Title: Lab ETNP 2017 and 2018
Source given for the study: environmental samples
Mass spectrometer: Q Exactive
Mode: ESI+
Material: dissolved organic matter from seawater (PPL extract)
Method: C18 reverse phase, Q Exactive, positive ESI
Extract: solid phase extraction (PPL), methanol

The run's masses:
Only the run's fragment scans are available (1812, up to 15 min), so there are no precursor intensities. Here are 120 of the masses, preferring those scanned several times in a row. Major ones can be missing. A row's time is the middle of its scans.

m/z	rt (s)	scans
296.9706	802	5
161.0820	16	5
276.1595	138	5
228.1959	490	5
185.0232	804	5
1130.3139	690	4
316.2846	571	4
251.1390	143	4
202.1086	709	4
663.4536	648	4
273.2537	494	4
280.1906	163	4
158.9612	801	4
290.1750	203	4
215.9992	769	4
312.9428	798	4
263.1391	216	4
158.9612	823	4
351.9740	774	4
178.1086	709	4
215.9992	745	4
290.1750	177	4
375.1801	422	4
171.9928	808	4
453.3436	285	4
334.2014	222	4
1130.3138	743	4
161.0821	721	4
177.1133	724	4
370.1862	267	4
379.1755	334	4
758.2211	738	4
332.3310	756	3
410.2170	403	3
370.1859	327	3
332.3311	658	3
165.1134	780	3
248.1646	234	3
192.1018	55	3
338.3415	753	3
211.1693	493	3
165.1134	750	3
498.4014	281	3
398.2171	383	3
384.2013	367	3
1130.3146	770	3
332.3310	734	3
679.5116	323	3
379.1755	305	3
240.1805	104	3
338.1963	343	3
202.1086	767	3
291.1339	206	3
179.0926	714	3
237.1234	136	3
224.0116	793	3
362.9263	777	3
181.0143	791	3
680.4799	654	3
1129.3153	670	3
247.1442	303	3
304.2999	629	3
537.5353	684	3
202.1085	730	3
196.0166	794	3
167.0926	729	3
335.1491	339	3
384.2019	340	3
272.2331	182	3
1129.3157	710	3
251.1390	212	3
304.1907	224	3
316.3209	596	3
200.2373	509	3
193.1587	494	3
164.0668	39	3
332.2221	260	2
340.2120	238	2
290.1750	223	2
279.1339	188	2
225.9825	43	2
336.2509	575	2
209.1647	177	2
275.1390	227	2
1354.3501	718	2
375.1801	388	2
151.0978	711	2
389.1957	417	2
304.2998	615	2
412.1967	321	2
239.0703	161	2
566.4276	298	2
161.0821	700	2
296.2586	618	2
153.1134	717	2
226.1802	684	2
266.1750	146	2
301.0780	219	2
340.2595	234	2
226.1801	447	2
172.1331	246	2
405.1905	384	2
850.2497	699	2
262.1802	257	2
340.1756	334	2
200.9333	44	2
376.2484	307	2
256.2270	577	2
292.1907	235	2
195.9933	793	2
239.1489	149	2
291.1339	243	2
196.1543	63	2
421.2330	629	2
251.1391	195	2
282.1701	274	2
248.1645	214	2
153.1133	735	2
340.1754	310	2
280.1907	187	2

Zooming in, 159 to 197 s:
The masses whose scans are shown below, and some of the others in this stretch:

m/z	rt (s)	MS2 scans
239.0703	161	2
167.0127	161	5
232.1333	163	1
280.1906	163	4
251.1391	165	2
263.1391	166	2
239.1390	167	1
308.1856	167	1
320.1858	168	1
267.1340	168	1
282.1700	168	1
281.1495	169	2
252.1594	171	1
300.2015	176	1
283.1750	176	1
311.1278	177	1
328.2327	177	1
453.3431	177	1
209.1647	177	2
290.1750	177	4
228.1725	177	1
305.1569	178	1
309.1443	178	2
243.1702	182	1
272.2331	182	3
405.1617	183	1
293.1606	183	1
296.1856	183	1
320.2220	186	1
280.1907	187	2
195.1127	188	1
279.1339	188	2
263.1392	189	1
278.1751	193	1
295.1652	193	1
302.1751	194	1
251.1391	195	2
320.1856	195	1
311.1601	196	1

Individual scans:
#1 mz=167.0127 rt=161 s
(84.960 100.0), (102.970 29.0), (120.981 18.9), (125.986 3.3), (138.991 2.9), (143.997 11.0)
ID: Likely inorganic or metal-containing ion.

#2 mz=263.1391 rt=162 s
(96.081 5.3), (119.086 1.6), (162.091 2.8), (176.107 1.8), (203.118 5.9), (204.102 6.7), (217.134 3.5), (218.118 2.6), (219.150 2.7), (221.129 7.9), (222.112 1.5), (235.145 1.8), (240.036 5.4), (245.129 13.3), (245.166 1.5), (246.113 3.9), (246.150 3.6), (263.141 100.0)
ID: Ion formula C14H19N2O3+; adduct and structure open.
Annotated peaks:
- 263.141: C14H19N2O3+ precursor
- 246.113: C14H16NO3+ loss of NH3
- 245.129: C14H17N2O2+ loss of H2O
- 235.145: C13H19N2O2+ loss of CO
- 222.112: C12H16NO3+ loss of C2H3N
- 221.129: C12H17N2O2+ loss of C2H2O
- 219.150: C13H19N2O+ loss of CO2
- 218.118: C13H16NO2+ loss of CH3NO
- 217.134: C13H17N2O+ loss of CH2O2
- 204.102: C12H14NO2+ loss of C2H5NO
- 203.118: C12H15N2O+ loss of C2H4O2
- 176.107: C11H14NO+ loss of C3H5NO2
- 162.091: C10H12NO+
- 119.086: C9H11+
- 96.081: C6H10N+

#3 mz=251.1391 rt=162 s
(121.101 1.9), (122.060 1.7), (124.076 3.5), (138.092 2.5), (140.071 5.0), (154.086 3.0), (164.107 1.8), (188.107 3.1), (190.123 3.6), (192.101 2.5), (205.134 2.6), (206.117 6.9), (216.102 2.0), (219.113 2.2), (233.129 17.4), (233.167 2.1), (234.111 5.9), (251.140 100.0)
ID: Ion formula C13H19N2O3+; adduct and structure open.
Annotated peaks:
- 251.140: C13H19N2O3+ precursor
- 233.129: C13H17N2O2+ loss of H2O
- 219.113: C12H15N2O2+ loss of CH4O
- 216.102: C13H14NO2+ loss of H2O + NH3
- 206.117: C12H16NO2+ loss of CH3NO
- 205.134: C12H17N2O+ loss of CH2O2
- 192.101: C11H14NO2+ loss of C2H5NO
- 190.123: C12H16NO+ loss of CH3NO2
- 188.107: C12H14NO+ loss of CH5NO2
- 164.107: C10H14NO+ loss of C3H5NO2
- 154.086: C8H12NO2+ loss of C5H7NO
- 140.071: C7H10NO2+
- 138.092: C8H12NO+
- 124.076: C7H10NO+
- 122.060: C7H8NO+
- 121.101: C9H13+

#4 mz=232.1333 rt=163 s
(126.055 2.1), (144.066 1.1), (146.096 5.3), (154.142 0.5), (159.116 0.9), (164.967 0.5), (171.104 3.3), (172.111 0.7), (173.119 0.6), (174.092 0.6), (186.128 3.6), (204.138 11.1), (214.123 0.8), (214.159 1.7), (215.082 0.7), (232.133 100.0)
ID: Ion formula C14H18NO2+; adduct and structure open.
Annotated peaks:
- 232.133: C14H18NO2+ precursor
- 214.123: C14H16NO+ loss of H2O
- 204.138: C13H18NO+ loss of CO
- 186.128: C13H16N+ loss of CH2O2
- 174.092: C11H12NO+ loss of C3H6O
- 172.111: C12H14N+ loss of C2H4O2
- 171.104: C12H13N+•
- 159.116: C12H15+ loss of C2H3NO2
- 146.096: C10H12N+ loss of C4H6O2
- 126.055: C6H8NO2+

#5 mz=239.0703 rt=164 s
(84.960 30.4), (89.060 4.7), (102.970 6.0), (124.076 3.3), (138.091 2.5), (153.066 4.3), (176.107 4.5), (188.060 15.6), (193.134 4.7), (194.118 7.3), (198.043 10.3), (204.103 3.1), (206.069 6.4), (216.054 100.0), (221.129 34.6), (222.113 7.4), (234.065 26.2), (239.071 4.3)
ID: Probably not a sample metabolite as such: calcium adduct ion, CaC9H15N2O3+.

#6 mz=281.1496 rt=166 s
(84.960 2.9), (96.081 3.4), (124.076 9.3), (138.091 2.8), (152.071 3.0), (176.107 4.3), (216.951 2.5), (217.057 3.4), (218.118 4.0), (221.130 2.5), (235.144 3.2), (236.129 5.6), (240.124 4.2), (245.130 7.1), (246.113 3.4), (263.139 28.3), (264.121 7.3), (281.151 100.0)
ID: Ion formula C14H21N2O4+; adduct and structure open.
Annotated peaks:
- 281.151: C14H21N2O4+ precursor
- 263.139: C14H19N2O3+ loss of H2O
- 246.113: C14H16NO3+ loss of H2O + NH3
- 240.124: C12H18NO4+ loss of C2H3N
- 236.129: C13H18NO3+ loss of CH3NO
- 235.144: C13H19N2O2+ loss of CH2O2
- 218.118: C13H16NO2+ loss of CH5NO2
- 176.107: C11H14NO+
- 152.071: C8H10NO2+
- 138.091: C8H12NO+
- 124.076: C7H10NO+
- 96.081: C6H10N+

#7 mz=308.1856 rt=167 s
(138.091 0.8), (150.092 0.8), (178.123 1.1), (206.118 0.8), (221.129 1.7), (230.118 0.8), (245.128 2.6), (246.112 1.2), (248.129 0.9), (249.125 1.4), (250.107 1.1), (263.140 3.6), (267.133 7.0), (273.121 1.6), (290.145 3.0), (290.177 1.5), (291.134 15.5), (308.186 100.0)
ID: Ion formula probably C17H26NO4+. This scan alone may not settle the call.

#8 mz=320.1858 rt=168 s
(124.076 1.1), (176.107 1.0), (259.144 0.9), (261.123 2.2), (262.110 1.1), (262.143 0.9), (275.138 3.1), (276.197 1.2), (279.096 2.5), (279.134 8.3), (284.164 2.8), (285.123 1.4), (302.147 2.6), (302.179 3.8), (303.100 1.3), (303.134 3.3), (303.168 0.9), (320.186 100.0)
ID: Ion formula C18H26NO4+; adduct and structure open. This scan alone may not settle the call.

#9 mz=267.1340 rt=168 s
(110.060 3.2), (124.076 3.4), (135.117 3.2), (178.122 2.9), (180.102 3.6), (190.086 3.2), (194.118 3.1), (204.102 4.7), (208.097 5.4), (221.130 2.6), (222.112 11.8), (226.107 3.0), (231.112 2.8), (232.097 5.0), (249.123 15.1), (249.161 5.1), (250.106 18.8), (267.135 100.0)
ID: Ion formula C13H19N2O4+; adduct and structure open.
Annotated peaks:
- 267.135: C13H19N2O4+ precursor
- 249.123: C13H17N2O3+ loss of H2O
- 232.097: C13H14NO3+ loss of H2O + NH3
- 231.112: C13H15N2O2+ loss of 2 H2O
- 226.107: C11H16NO4+ loss of C2H3N
- 222.112: C12H16NO3+ loss of CH3NO
- 208.097: C11H14NO3+ loss of C2H5NO
- 204.102: C12H14NO2+ loss of CH5NO2
- 194.118: C11H16NO2+ loss of C2H3NO2
- 190.086: C11H12NO2+ loss of C2H7NO2
- 180.102: C10H14NO2+ loss of C3H5NO2
- 178.122: C11H16NO+ loss of C2H3NO3
- 135.117: C10H15+
- 124.076: C7H10NO+
- 110.060: C6H8NO+

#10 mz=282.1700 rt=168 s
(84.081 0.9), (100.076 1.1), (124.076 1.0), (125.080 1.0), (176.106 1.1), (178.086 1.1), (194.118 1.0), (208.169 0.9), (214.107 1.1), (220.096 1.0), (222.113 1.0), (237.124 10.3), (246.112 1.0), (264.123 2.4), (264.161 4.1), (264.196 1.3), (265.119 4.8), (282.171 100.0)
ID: Likely formula C15H23NO4 ([M+H]+, ion C15H24NO4+).

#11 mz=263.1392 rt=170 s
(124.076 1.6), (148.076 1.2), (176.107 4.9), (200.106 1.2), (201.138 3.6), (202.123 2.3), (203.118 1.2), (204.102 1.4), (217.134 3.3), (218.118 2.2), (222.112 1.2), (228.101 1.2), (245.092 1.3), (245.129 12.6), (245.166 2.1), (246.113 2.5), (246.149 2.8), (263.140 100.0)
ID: Ion formula C14H19N2O3+; adduct and structure open.
Annotated peaks:
- 263.140: C14H19N2O3+ precursor
- 246.113: C14H16NO3+ loss of NH3
- 245.129: C14H17N2O2+ loss of H2O
- 228.101: C14H14NO2+ loss of H2O + NH3
- 222.112: C12H16NO3+ loss of C2H3N
- 218.118: C13H16NO2+ loss of CH3NO
- 217.134: C13H17N2O+ loss of CH2O2
- 204.102: C12H14NO2+ loss of C2H5NO
- 203.118: C12H15N2O+ loss of C2H4O2
- 202.123: C13H16NO+ loss of CH3NO2
- 201.138: C13H17N2+ loss of CH2O3
- 176.107: C11H14NO+ loss of C3H5NO2
- 148.076: C9H10NO+
- 124.076: C7H10NO+

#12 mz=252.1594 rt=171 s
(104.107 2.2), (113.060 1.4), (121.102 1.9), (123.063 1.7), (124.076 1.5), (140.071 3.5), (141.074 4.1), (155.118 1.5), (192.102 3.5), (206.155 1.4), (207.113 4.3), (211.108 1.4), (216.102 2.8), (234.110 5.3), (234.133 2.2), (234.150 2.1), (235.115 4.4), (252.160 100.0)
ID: Ion formula probably C14H22NO3+.

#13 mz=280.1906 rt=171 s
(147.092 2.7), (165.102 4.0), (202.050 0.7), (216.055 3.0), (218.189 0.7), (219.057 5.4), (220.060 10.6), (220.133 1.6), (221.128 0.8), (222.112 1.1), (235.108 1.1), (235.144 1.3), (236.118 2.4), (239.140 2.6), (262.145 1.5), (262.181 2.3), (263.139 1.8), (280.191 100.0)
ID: Ion formula probably C16H26NO3+. This scan alone may not settle the call.

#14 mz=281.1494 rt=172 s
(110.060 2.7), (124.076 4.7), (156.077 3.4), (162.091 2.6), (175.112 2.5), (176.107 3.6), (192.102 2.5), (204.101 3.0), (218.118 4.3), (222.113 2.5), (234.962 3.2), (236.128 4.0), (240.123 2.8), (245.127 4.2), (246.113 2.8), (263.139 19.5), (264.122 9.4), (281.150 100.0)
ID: Ion formula probably C14H21N2O4+.
Annotated peaks:
- 281.150: C14H21N2O4+ precursor
- 263.139: C14H19N2O3+ loss of H2O
- 246.113: C14H16NO3+ loss of H2O + NH3
- 240.123: C12H18NO4+ loss of C2H3N
- 236.128: C13H18NO3+ loss of CH3NO
- 222.113: C12H16NO3+ loss of C2H5NO
- 218.118: C13H16NO2+ loss of CH5NO2
- 204.101: C12H14NO2+ loss of C2H7NO2
- 192.102: C11H14NO2+ loss of C3H7NO2
- 176.107: C11H14NO+
- 175.112: C12H15O+
- 162.091: C10H12NO+
- 124.076: C7H10NO+
- 110.060: C6H8NO+

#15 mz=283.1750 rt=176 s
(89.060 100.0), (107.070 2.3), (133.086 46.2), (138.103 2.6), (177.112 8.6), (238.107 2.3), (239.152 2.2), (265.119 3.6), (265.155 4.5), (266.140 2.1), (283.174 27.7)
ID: Neutral formula C12H26O7 ([M+H]+); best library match Hexaethylene glycol, SMILES OCCOCCOCCOCCOCCOCCO.
Annotated peaks:
- 283.174: C12H27O7+ precursor
- 177.112: C8H17O4+ (piece *CCOCCOCCOCCO)
- 133.086: C6H13O3+ (piece *CCOCCOCCO)
- 89.060: C4H9O2+ (piece *CCOCCO)

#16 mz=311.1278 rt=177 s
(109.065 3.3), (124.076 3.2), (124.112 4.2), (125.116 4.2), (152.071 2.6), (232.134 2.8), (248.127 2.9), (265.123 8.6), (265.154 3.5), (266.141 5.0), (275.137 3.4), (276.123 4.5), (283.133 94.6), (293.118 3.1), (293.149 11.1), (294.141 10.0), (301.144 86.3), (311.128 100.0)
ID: Ion formula C19H19O4+; adduct and structure open.

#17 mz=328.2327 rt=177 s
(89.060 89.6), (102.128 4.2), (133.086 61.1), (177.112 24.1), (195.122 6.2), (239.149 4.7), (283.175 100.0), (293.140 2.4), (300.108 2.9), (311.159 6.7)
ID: Tentatively CCOCCOCCOCCOCCOCCOCCO (C14H30O7, [M+NH4]+).
Candidates for C14H30O7 [M+NH4]+, with the chance of each:
- CCOCCOCCOCCOCCOCCOCCO, p=63%
- not listed, p=37%
Annotated peaks:
- 283.175: C12H27O7+ loss of C2H7N
- 239.149: C10H23O6+ loss of C4H11NO
- 195.122: C8H19O5+
- 177.112: C8H17O4+
- 133.086: C6H13O3+
- 89.060: C4H9O2+

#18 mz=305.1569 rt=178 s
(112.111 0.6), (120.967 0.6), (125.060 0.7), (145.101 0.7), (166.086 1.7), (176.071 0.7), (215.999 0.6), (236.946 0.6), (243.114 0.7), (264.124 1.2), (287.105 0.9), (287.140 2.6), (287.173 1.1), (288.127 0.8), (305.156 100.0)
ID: Comes out with scan 15, and together they fit one molecule, C12H26O7, as [M+H]+ there and [M+Na]+ here. The ion is then C12H26NaO7+.

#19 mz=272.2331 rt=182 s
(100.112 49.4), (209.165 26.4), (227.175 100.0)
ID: Neutral losses: C2H7N to 227.175. Ranked ion formulas (unconfirmed): C14H30N3O2+ 0.84. Top candidate: [M+H]+ of C14H29N3O2. Assuming C14H30N3O2+: assigned product ions: 227.175 C12H23N2O2+, 209.165 C12H21N2O+, 100.112 C6H14N+.

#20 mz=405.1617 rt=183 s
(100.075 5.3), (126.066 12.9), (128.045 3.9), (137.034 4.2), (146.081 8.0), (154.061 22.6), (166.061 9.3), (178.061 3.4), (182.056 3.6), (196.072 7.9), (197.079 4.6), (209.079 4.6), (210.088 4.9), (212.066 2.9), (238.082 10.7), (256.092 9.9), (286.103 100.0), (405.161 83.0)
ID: Ranked ion formulas (unconfirmed): C15H25N4O9+ 0.63. Top candidate: [M+H]+ of C15H24N4O9. Assuming C15H25N4O9+: assigned product ions: 286.103 C11H16N3O6+, 256.092 C10H14N3O5+, 238.082 C10H12N3O4+, 210.088 C9H12N3O3+, 196.072 C8H10N3O3+, 166.061 C7H8N3O2+, 154.061 C6H8N3O2+, 146.081 C6H12NO3+, 137.034 C6H5N2O2+, 126.066 C5H8N3O+, 100.075 C5H10NO+.

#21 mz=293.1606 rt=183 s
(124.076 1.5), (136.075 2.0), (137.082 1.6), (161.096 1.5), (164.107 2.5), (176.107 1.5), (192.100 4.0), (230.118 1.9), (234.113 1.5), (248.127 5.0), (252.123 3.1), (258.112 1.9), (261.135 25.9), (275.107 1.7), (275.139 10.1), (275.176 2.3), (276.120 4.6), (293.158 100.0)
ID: Neutral losses: CH4O to 261.135. Fragments with one fitting formula: 137.082 C6H9N4+, 124.076 C7H10NO+.

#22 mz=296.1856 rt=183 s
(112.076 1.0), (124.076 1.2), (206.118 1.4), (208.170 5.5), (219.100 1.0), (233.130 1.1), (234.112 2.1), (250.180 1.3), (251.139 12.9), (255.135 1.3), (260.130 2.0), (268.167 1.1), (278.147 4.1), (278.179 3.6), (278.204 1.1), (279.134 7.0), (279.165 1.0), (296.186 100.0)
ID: Ion formula probably C16H26NO4+.

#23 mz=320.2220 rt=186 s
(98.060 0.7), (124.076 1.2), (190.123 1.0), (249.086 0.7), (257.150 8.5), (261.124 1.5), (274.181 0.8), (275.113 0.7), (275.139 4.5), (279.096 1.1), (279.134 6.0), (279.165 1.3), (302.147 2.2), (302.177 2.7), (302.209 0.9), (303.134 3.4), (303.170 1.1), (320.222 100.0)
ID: Ion formula probably C19H30NO3+.

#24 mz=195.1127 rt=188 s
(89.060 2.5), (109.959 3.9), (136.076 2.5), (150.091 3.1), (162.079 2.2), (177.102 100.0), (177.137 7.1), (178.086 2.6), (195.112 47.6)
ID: Ion formula C10H15N2O2+; adduct and structure open.
Annotated peaks:
- 195.112: C10H15N2O2+ precursor
- 177.102: C10H13N2O+ loss of H2O

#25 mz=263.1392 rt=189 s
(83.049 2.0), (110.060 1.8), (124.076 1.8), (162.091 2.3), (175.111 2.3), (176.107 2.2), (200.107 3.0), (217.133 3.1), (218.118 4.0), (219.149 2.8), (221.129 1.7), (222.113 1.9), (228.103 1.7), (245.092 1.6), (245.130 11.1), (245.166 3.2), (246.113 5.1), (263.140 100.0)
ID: Ion formula C14H19N2O3+; adduct and structure open.
Annotated peaks:
- 263.140: C14H19N2O3+ precursor
- 246.113: C14H16NO3+ loss of NH3
- 228.103: C14H14NO2+ loss of H2O + NH3
- 222.113: C12H16NO3+ loss of C2H3N
- 221.129: C12H17N2O2+ loss of C2H2O
- 219.149: C13H19N2O+ loss of CO2
- 218.118: C13H16NO2+ loss of CH3NO
- 217.133: C13H17N2O+ loss of CH2O2
- 200.107: C13H14NO+ loss of CH5NO2
- 176.107: C11H14NO+ loss of C3H5NO2
- 175.111: C12H15O+ loss of C2H4N2O2
- 162.091: C10H12NO+
- 124.076: C7H10NO+
- 110.060: C6H8NO+
- 83.049: C5H7O+

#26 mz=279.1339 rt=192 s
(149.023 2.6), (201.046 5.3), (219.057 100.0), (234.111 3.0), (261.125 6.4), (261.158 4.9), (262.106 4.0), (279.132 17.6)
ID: Ion formula C14H19N2O4+; adduct and structure open. This scan alone may not settle the call.

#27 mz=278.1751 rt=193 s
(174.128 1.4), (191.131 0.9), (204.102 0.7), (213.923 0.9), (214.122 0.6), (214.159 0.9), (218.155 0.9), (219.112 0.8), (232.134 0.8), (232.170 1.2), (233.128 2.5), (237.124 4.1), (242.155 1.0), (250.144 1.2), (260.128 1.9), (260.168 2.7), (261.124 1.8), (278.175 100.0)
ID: Likely formula C16H23NO3 ([M+H]+, ion C16H24NO3+).

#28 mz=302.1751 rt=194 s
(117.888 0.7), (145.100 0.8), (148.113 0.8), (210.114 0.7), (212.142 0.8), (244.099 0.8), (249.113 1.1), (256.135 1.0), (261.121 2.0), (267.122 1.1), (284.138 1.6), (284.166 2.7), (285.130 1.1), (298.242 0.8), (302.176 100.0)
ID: Likely formula C18H23NO3 ([M+H]+, ion C18H24NO3+).

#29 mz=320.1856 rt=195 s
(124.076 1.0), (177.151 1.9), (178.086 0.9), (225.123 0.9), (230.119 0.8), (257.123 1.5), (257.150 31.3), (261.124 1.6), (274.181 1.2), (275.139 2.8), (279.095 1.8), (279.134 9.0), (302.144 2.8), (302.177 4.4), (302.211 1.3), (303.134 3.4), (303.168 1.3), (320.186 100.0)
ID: Ion formula probably C18H26NO4+. This scan alone may not settle the call.

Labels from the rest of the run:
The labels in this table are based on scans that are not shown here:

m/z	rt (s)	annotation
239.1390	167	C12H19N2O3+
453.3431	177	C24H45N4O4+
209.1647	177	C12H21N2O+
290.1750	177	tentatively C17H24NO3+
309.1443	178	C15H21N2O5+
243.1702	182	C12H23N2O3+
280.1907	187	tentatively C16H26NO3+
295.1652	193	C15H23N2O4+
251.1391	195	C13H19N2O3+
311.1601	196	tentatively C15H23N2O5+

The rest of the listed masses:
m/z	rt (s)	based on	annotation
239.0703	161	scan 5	probably a calcium adduct ion
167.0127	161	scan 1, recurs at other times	probably an inorganic or metal-containing ion (perhaps background, or a peak's tail)
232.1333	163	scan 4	C14H18NO2+
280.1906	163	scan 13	tentatively C16H26NO3+
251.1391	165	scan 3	C13H19N2O3+
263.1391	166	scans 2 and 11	C14H19N2O3+
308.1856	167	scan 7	tentatively C17H26NO4+
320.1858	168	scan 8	probably C18H26NO4+
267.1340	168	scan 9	C13H19N2O4+
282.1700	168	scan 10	probably C15H23NO4 [M+H]+
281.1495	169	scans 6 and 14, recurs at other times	C14H21N2O4+ (perhaps background, or a peak's tail)
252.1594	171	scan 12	tentatively C14H22NO3+
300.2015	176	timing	probably [M+NH4]+ of the molecule that gives 283.1750 (putatively Hexaethylene glycol), usually a lab contaminant
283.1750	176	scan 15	putatively Hexaethylene glycol, C12H26O7 [M+H]+, usually a lab contaminant
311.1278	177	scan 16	probably C19H19O4+
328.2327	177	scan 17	tentatively CCOCCOCCOCCOCCOCCOCCO, C14H30O7 [M+NH4]+, usually a lab contaminant
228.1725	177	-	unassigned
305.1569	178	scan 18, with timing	probably [M+Na]+ of the molecule that gives 283.1750 (putatively Hexaethylene glycol), usually a lab contaminant
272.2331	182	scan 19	unassigned
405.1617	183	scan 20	unassigned
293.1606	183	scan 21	unassigned
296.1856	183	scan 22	tentatively C16H26NO4+
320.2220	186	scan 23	tentatively C19H30NO3+
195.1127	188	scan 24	C10H15N2O2+
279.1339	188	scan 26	probably C14H19N2O4+
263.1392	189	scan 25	C14H19N2O3+
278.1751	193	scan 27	probably C16H23NO3 [M+H]+
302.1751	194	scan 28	probably C18H23NO3 [M+H]+
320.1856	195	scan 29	tentatively C18H26NO4+

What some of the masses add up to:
- At 176 s, 3 masses probably come from one molecule, putatively Hexaethylene glycol (C12H26O7), usually a lab contaminant: 283.1750 [M+H]+, 305.1569 [M+Na]+ and 300.2015 [M+NH4]+.